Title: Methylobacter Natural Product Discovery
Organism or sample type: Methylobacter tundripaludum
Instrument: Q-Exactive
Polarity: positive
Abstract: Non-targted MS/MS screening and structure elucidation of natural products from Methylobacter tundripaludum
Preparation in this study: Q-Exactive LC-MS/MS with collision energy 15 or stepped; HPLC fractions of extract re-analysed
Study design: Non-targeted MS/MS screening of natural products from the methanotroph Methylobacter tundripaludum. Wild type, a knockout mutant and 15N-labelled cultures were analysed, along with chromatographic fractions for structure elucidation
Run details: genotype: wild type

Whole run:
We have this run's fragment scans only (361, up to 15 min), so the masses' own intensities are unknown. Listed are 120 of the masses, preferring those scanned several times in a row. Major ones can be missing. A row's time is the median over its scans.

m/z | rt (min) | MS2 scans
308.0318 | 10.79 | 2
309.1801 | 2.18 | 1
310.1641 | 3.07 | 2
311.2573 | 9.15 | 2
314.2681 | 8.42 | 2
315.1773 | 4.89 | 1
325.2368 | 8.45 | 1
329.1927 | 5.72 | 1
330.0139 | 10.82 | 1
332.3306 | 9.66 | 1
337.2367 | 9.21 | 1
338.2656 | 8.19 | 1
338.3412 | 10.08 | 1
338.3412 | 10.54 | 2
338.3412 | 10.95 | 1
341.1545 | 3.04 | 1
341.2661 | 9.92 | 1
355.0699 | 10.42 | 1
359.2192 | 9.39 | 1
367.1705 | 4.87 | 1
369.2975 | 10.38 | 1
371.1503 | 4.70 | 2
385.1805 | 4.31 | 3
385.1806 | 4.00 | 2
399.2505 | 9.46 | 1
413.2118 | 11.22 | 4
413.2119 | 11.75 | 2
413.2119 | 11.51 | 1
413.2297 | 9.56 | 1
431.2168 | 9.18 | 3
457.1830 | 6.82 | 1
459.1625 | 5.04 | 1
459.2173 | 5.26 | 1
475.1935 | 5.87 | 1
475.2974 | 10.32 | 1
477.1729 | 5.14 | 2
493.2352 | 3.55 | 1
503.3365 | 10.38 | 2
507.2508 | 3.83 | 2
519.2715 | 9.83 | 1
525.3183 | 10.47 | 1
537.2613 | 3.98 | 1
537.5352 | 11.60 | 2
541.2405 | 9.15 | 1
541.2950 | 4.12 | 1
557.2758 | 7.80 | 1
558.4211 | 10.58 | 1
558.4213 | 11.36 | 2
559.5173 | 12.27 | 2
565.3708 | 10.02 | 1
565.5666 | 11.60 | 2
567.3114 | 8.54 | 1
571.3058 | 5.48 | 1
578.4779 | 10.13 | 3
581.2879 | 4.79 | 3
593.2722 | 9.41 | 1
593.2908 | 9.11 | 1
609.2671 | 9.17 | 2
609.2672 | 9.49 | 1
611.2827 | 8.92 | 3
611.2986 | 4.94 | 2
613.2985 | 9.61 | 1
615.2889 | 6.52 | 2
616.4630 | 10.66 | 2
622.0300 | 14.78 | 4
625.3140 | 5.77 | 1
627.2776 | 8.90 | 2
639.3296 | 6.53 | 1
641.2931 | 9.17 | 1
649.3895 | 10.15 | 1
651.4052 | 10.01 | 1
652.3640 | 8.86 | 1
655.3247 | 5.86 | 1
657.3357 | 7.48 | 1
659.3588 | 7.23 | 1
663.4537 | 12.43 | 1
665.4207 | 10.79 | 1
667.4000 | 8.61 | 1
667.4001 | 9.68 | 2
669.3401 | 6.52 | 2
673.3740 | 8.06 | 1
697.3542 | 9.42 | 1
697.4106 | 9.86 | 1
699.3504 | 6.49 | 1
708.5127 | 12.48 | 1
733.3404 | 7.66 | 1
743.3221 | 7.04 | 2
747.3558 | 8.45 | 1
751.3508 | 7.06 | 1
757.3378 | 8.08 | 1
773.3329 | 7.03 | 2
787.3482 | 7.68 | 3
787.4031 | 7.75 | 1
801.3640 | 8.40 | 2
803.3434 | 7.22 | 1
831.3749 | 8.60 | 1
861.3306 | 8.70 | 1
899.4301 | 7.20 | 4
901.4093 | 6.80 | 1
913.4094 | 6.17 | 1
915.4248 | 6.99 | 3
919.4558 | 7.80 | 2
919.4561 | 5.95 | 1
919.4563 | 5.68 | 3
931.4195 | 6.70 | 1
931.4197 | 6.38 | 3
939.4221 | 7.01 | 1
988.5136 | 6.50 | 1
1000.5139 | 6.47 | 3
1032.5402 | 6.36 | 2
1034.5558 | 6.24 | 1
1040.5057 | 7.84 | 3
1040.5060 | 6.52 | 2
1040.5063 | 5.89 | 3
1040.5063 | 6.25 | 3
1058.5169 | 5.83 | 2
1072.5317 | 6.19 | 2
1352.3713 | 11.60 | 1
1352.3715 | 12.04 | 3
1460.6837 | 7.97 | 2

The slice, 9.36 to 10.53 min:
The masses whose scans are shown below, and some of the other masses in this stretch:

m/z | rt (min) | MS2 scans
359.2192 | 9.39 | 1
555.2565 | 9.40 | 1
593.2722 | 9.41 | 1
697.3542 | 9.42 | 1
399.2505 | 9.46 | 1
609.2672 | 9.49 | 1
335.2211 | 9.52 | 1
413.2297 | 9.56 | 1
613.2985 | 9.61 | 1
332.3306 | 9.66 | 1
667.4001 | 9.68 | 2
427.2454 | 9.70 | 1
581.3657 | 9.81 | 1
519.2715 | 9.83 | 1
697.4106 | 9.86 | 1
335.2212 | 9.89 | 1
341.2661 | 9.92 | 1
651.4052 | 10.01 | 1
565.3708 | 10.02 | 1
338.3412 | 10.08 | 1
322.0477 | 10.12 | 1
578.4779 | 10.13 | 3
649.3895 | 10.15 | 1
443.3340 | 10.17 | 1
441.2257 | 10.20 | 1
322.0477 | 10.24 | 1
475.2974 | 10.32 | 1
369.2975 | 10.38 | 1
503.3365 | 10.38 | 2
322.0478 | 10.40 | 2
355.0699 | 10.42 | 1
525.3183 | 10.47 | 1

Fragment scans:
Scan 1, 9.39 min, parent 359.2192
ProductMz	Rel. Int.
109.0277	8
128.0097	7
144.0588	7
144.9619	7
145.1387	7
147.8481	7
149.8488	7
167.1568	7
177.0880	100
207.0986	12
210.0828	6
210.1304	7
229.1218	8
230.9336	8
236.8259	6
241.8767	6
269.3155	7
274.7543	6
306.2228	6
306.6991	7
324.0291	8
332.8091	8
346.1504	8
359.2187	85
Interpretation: Ion formula probably C20H32NaO4+.

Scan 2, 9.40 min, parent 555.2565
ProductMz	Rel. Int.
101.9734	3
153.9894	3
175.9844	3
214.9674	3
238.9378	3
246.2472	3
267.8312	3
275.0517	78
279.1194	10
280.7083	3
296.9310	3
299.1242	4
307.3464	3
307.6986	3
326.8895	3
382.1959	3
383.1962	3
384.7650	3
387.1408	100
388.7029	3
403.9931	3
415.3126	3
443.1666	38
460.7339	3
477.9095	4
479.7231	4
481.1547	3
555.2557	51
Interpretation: Ion formula probably C29H40NaO9+.
Ranked candidates for C29H40O9 [M+Na]+:
  calactin, CC1CC(O)C2(O)OC3CC4(C=O)C(CCC5C4CCC4(C)C(C6=CC(=O)OC6)CCC54O)CC3OC2O1, p=10%
  other, p=90%

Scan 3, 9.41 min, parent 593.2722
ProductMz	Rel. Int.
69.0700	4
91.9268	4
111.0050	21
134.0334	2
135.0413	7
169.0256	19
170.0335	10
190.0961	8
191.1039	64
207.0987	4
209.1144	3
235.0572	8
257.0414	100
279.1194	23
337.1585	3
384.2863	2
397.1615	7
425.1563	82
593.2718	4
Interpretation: Ion C32H42NaO9+, likely [M+Na]+ of C32H42O9; structure open.

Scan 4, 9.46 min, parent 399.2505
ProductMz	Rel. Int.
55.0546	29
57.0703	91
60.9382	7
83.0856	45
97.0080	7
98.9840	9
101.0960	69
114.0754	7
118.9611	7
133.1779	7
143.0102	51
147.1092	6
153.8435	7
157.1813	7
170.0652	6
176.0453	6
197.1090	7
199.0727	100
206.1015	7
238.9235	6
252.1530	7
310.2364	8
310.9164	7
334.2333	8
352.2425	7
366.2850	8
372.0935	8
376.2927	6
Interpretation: Level 3: C18H39O7P | [M+H]+ | Tri(butoxyethyl)phosphate or isomer | CCCCOCCOP(=O)(OCCOCCCC)OCCOCCCC

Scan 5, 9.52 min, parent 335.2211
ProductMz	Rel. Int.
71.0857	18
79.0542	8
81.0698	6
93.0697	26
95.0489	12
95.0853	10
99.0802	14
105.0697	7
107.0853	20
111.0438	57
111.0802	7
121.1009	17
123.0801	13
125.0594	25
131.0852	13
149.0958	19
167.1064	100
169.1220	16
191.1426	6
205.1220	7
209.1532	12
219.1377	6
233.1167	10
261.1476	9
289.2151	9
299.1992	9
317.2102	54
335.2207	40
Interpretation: Ion formula C20H31O4+; adduct and structure open.

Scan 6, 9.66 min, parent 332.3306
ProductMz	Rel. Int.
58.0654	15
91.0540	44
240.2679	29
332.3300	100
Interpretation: Benzyl-dimethyl-tetradecylammonium, CCCCCCCCCCCCCC[N+](C)(C)Cc1ccccc1 or a close isomer (C23H42N, [M]+).

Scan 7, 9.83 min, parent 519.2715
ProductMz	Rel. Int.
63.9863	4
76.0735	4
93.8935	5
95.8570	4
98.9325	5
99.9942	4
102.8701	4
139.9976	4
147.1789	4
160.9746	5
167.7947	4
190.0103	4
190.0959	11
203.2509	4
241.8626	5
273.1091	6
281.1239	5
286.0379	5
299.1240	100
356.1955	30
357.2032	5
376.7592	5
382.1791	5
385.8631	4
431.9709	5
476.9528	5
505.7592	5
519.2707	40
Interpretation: Ion formula probably C30H40NaO6+.

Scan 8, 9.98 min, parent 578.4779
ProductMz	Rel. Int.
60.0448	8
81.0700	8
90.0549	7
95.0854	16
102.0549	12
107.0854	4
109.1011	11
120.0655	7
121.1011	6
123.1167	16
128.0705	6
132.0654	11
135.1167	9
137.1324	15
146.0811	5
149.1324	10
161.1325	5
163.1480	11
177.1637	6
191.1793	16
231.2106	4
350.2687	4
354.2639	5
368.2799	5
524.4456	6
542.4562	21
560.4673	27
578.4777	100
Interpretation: Precursor loses H2O to 560.4673, 2 H2O to 542.4562, 3 H2O to 524.4456. Ion C35H64NO5+, likely [M+H]+ of C35H63NO5; structure open.
Ranked candidates for C35H63NO5 [M+H]+:
  35-Amino-30,31,32,33,34-bacteriohopanepentol, CC(C(O)C(O)C(O)C(O)C(O)CN)C1CCC2(C)C1CCC1(C)C2CCC2C3(C)CCCC(C)(C)C3CCC21C, p=7%
  CC1(C)CCCC2(C)C1CCC1(C)C2CCC2C3(C)CCC(C(CO)CC(O)C(O)C(O)C(O)CN)C3CCC21C, p=3%
  other, p=90%

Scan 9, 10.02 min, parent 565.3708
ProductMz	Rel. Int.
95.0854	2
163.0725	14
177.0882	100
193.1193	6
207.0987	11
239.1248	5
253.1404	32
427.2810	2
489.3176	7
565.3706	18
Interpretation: No formula scored well. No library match.

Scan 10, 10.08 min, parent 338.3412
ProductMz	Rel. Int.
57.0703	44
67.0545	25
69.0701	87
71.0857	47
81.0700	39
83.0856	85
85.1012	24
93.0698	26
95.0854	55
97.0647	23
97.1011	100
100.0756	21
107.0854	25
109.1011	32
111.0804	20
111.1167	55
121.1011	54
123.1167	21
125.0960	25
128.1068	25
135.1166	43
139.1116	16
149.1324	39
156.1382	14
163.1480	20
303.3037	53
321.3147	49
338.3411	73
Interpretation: Precursor loses NH3 to 321.3147, H2O + NH3 to 303.3037. Ion C22H44NO+, likely [M+H]+ of C22H43NO; structure open.

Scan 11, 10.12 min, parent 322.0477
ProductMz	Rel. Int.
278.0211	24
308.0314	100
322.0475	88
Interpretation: Candidate ion formulas, none certain: C14H13NO6P+ 0.08. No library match.

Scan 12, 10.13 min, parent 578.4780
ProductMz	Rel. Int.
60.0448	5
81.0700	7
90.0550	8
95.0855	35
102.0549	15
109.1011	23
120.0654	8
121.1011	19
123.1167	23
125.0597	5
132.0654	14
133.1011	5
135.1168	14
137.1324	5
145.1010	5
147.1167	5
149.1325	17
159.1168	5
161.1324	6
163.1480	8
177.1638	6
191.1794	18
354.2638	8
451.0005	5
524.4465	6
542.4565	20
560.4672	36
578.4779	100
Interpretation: Precursor loses H2O to 560.4672, 2 H2O to 542.4565, 3 H2O to 524.4465. [M+H]+ of C35H63NO5; a weak lead is CC1(C)CCCC2(C)C1CCC1(C)C2CCC2C3(C)CCC(C(CO)CC(O)C(O)C(O)C(O)CN)C3CCC21C or something close to it.
Ranked candidates for C35H63NO5 [M+H]+:
  CC1(C)CCCC2(C)C1CCC1(C)C2CCC2C3(C)CCC(C(CO)CC(O)C(O)C(O)C(O)CN)C3CCC21C, p=35%
  35-Amino-30,31,32,33,34-bacteriohopanepentol, CC(C(O)C(O)C(O)C(O)C(O)CN)C1CCC2(C)C1CCC1(C)C2CCC2C3(C)CCCC(C)(C)C3CCC21C, p=8%
  other, p=57%

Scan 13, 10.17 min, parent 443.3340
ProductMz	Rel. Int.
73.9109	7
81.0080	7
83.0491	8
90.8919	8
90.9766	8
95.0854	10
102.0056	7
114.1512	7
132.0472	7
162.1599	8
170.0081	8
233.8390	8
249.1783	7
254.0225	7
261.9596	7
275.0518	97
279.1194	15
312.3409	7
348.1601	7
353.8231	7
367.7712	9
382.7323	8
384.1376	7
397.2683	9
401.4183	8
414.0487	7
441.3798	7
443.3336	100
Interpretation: Low-mass fragments fit 170.0081 C6H4NO5+, 162.1599 C7H20N3O+, 95.0854 C7H11+. No formula scored well. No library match.

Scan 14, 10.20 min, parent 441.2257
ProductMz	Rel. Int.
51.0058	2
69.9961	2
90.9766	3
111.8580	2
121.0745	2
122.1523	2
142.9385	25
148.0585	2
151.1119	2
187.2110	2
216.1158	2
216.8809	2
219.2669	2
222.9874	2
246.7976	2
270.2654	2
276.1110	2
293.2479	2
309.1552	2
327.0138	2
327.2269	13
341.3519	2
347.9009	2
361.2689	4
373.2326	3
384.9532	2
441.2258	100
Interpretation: Precursor loses SO3 to 361.2689. Low-mass fragments fit 151.1119 C10H15O+. No formula scored well. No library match.

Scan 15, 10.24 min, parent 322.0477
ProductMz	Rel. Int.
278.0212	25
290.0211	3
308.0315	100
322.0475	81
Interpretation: Candidate ion formulas, none certain: C15H13ClNO5+ 0.23. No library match.

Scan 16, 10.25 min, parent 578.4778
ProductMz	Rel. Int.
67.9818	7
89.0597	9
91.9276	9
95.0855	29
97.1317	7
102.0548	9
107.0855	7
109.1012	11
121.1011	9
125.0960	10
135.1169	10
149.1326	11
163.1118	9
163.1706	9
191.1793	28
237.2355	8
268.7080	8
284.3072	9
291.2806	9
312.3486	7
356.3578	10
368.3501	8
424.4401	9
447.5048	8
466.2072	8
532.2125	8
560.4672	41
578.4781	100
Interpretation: Precursor loses H2O to 560.4672. Ion formula probably C35H64NO5+.

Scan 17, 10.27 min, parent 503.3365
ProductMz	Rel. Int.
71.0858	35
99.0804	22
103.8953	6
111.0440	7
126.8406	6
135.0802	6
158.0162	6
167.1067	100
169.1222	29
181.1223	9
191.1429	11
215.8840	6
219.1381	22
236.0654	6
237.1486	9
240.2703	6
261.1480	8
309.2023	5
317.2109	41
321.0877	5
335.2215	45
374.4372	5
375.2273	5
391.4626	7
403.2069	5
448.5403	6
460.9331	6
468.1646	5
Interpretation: Ion formula probably C30H47O6+.
Ranked candidates for C30H48O7 [M+H-H2O]+:
  Cucurbitacin IIb, CC(C)(O)CCC(=O)C(C)(O)C1C(O)CC2(C)C3CC=C4C(CC(O)C(O)C4(C)C)C3(C)C(=O)CC12C, p=21%
  other, p=79%

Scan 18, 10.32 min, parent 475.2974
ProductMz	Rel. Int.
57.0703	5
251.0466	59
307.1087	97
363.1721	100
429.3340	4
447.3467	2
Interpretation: [M+H]+ of C28H43O4P; best candidate, uncertain: bis(2,4-ditert-butylphenyl) hydrogen phosphate, CC(C)(C)c1ccc(OP(=O)(O)Oc2ccc(C(C)(C)C)cc2C(C)(C)C)c(C(C)(C)C)c1.
Ranked candidates for C28H43O4P [M+H]+:
  bis(2,4-ditert-butylphenyl) hydrogen phosphate, CC(C)(C)c1ccc(OP(=O)(O)Oc2ccc(C(C)(C)C)cc2C(C)(C)C)c(C(C)(C)C)c1, p=58%
  other, p=42%

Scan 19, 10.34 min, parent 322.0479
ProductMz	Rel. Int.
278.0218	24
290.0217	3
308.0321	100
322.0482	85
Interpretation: Candidate ion formulas, none certain: C14H13NO6P+ 0.09. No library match.

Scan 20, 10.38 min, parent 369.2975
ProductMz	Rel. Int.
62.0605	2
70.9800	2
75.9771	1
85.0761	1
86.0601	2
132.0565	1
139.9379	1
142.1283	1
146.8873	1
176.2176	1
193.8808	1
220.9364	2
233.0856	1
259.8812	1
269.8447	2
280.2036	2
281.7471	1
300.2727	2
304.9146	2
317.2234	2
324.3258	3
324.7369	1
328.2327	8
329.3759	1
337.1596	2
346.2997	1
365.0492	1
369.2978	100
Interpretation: Low-mass fragments fit 86.0601 C4H8NO+, 85.0761 C4H9N2+, 62.0605 C2H8NO+. No formula scored well. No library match.

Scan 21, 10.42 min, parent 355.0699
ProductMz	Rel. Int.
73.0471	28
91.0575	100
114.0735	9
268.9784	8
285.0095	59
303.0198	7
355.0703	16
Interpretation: Likely siloxane background ion.

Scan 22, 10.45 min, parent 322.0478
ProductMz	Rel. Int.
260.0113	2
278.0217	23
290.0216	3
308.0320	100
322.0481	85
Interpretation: Candidate ion formulas, none certain: C14H13NO6P+ 0.11; C15H13ClNO5+ 0.09. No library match.

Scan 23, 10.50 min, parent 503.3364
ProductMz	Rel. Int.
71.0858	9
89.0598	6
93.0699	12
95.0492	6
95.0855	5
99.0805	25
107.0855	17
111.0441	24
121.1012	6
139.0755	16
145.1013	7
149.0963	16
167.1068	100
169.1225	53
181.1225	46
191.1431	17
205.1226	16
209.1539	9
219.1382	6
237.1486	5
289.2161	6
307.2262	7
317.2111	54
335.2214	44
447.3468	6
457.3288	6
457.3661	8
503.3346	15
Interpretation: Ion formula C30H47O6+; adduct and structure open.

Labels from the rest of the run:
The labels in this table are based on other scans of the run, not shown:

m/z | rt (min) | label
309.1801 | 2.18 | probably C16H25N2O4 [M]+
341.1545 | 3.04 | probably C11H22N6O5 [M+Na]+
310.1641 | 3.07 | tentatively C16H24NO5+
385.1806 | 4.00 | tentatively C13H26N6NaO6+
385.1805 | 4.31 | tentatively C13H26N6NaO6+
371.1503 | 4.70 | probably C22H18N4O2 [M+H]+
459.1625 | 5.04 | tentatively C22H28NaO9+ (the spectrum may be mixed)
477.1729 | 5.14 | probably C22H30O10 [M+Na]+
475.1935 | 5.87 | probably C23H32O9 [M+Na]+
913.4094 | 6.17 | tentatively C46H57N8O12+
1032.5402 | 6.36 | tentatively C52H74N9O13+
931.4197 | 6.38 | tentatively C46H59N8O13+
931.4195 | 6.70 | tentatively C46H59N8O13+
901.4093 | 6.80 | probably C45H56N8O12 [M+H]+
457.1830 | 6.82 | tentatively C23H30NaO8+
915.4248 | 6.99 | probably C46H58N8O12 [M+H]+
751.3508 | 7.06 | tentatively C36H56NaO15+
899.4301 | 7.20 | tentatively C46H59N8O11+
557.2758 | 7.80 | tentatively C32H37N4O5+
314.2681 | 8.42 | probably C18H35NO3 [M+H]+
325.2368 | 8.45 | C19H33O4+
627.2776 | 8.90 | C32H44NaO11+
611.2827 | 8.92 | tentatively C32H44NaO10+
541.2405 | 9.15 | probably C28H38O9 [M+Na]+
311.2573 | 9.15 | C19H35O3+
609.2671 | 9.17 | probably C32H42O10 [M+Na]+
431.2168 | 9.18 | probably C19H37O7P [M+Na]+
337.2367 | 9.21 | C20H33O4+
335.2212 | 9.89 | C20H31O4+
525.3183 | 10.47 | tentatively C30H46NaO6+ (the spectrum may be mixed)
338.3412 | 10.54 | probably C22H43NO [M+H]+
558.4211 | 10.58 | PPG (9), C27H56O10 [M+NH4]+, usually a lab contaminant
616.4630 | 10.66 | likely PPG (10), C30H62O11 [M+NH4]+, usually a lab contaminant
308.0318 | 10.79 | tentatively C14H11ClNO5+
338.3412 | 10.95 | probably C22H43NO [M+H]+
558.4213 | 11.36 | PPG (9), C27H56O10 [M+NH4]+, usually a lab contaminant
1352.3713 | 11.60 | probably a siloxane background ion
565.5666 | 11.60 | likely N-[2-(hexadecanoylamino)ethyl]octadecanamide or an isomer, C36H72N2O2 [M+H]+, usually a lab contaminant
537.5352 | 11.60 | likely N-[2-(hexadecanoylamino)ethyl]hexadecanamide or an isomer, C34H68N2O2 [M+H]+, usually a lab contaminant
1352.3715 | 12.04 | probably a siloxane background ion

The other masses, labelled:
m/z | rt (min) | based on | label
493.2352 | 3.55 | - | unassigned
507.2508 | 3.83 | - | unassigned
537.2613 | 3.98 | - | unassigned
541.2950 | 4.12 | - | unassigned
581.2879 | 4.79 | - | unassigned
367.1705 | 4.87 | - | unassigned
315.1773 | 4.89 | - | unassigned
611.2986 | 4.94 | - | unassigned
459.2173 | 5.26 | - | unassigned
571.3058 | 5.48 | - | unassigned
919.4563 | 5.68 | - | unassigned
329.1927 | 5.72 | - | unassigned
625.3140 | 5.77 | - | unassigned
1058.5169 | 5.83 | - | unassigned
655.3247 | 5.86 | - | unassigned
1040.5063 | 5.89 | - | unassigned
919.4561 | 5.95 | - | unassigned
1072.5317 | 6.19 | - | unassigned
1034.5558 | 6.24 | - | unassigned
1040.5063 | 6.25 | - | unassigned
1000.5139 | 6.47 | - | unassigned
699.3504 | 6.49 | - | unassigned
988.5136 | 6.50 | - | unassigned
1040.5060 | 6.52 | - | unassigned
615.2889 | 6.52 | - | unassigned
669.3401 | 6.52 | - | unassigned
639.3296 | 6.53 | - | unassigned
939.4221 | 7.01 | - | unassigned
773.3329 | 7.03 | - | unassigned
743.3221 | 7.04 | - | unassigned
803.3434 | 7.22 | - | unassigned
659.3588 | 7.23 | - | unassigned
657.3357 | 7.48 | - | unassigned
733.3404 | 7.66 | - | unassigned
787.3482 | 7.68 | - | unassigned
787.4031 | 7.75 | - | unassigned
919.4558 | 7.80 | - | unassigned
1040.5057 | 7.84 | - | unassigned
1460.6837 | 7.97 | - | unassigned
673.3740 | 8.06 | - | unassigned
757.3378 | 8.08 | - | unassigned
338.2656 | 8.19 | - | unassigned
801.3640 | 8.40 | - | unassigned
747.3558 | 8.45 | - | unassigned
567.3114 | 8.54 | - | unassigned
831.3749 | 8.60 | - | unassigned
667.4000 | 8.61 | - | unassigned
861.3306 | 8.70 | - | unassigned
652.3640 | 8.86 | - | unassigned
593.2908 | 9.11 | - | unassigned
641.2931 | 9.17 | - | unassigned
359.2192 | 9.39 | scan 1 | tentatively C20H32NaO4+
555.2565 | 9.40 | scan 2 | tentatively C29H40NaO9+
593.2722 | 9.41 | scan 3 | probably C32H42O9 [M+Na]+
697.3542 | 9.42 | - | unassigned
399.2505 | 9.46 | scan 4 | tentatively Tri(butoxyethyl)phosphate or an isomer, C18H39O7P [M+H]+, usually a lab contaminant
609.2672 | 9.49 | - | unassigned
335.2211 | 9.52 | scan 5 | C20H31O4+
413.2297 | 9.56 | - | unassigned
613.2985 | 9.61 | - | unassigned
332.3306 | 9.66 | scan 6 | Benzyl-dimethyl-tetradecylammonium or an isomer, C23H42N [M]+, usually a lab contaminant
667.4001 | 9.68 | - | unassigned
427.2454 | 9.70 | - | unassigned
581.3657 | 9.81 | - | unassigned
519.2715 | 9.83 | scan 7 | tentatively C30H40NaO6+
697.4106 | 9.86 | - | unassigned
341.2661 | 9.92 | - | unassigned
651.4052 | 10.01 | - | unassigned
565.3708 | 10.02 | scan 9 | unassigned
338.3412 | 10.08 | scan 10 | probably C22H43NO [M+H]+
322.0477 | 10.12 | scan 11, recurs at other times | unassigned (perhaps background, or a peak's tail)
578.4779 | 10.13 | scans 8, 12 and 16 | tentatively CC1(C)CCCC2(C)C1CCC1(C)C2CCC2C3(C)CCC(C(CO)CC(O)C(O)C(O)C(O)CN)C3CCC21C or an isomer, C35H63NO5 [M+H]+
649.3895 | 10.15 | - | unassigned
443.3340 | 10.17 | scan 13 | unassigned
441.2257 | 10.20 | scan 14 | unassigned
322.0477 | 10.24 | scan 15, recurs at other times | unassigned (perhaps background, or a peak's tail)
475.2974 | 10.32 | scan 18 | tentatively bis(2,4-ditert-butylphenyl) hydrogen phosphate, C28H43O4P [M+H]+, usually a lab contaminant
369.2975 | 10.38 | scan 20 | unassigned
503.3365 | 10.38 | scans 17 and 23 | tentatively C30H47O6+
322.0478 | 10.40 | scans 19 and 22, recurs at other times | unassigned (perhaps background, or a peak's tail)
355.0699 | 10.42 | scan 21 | probably a siloxane background ion
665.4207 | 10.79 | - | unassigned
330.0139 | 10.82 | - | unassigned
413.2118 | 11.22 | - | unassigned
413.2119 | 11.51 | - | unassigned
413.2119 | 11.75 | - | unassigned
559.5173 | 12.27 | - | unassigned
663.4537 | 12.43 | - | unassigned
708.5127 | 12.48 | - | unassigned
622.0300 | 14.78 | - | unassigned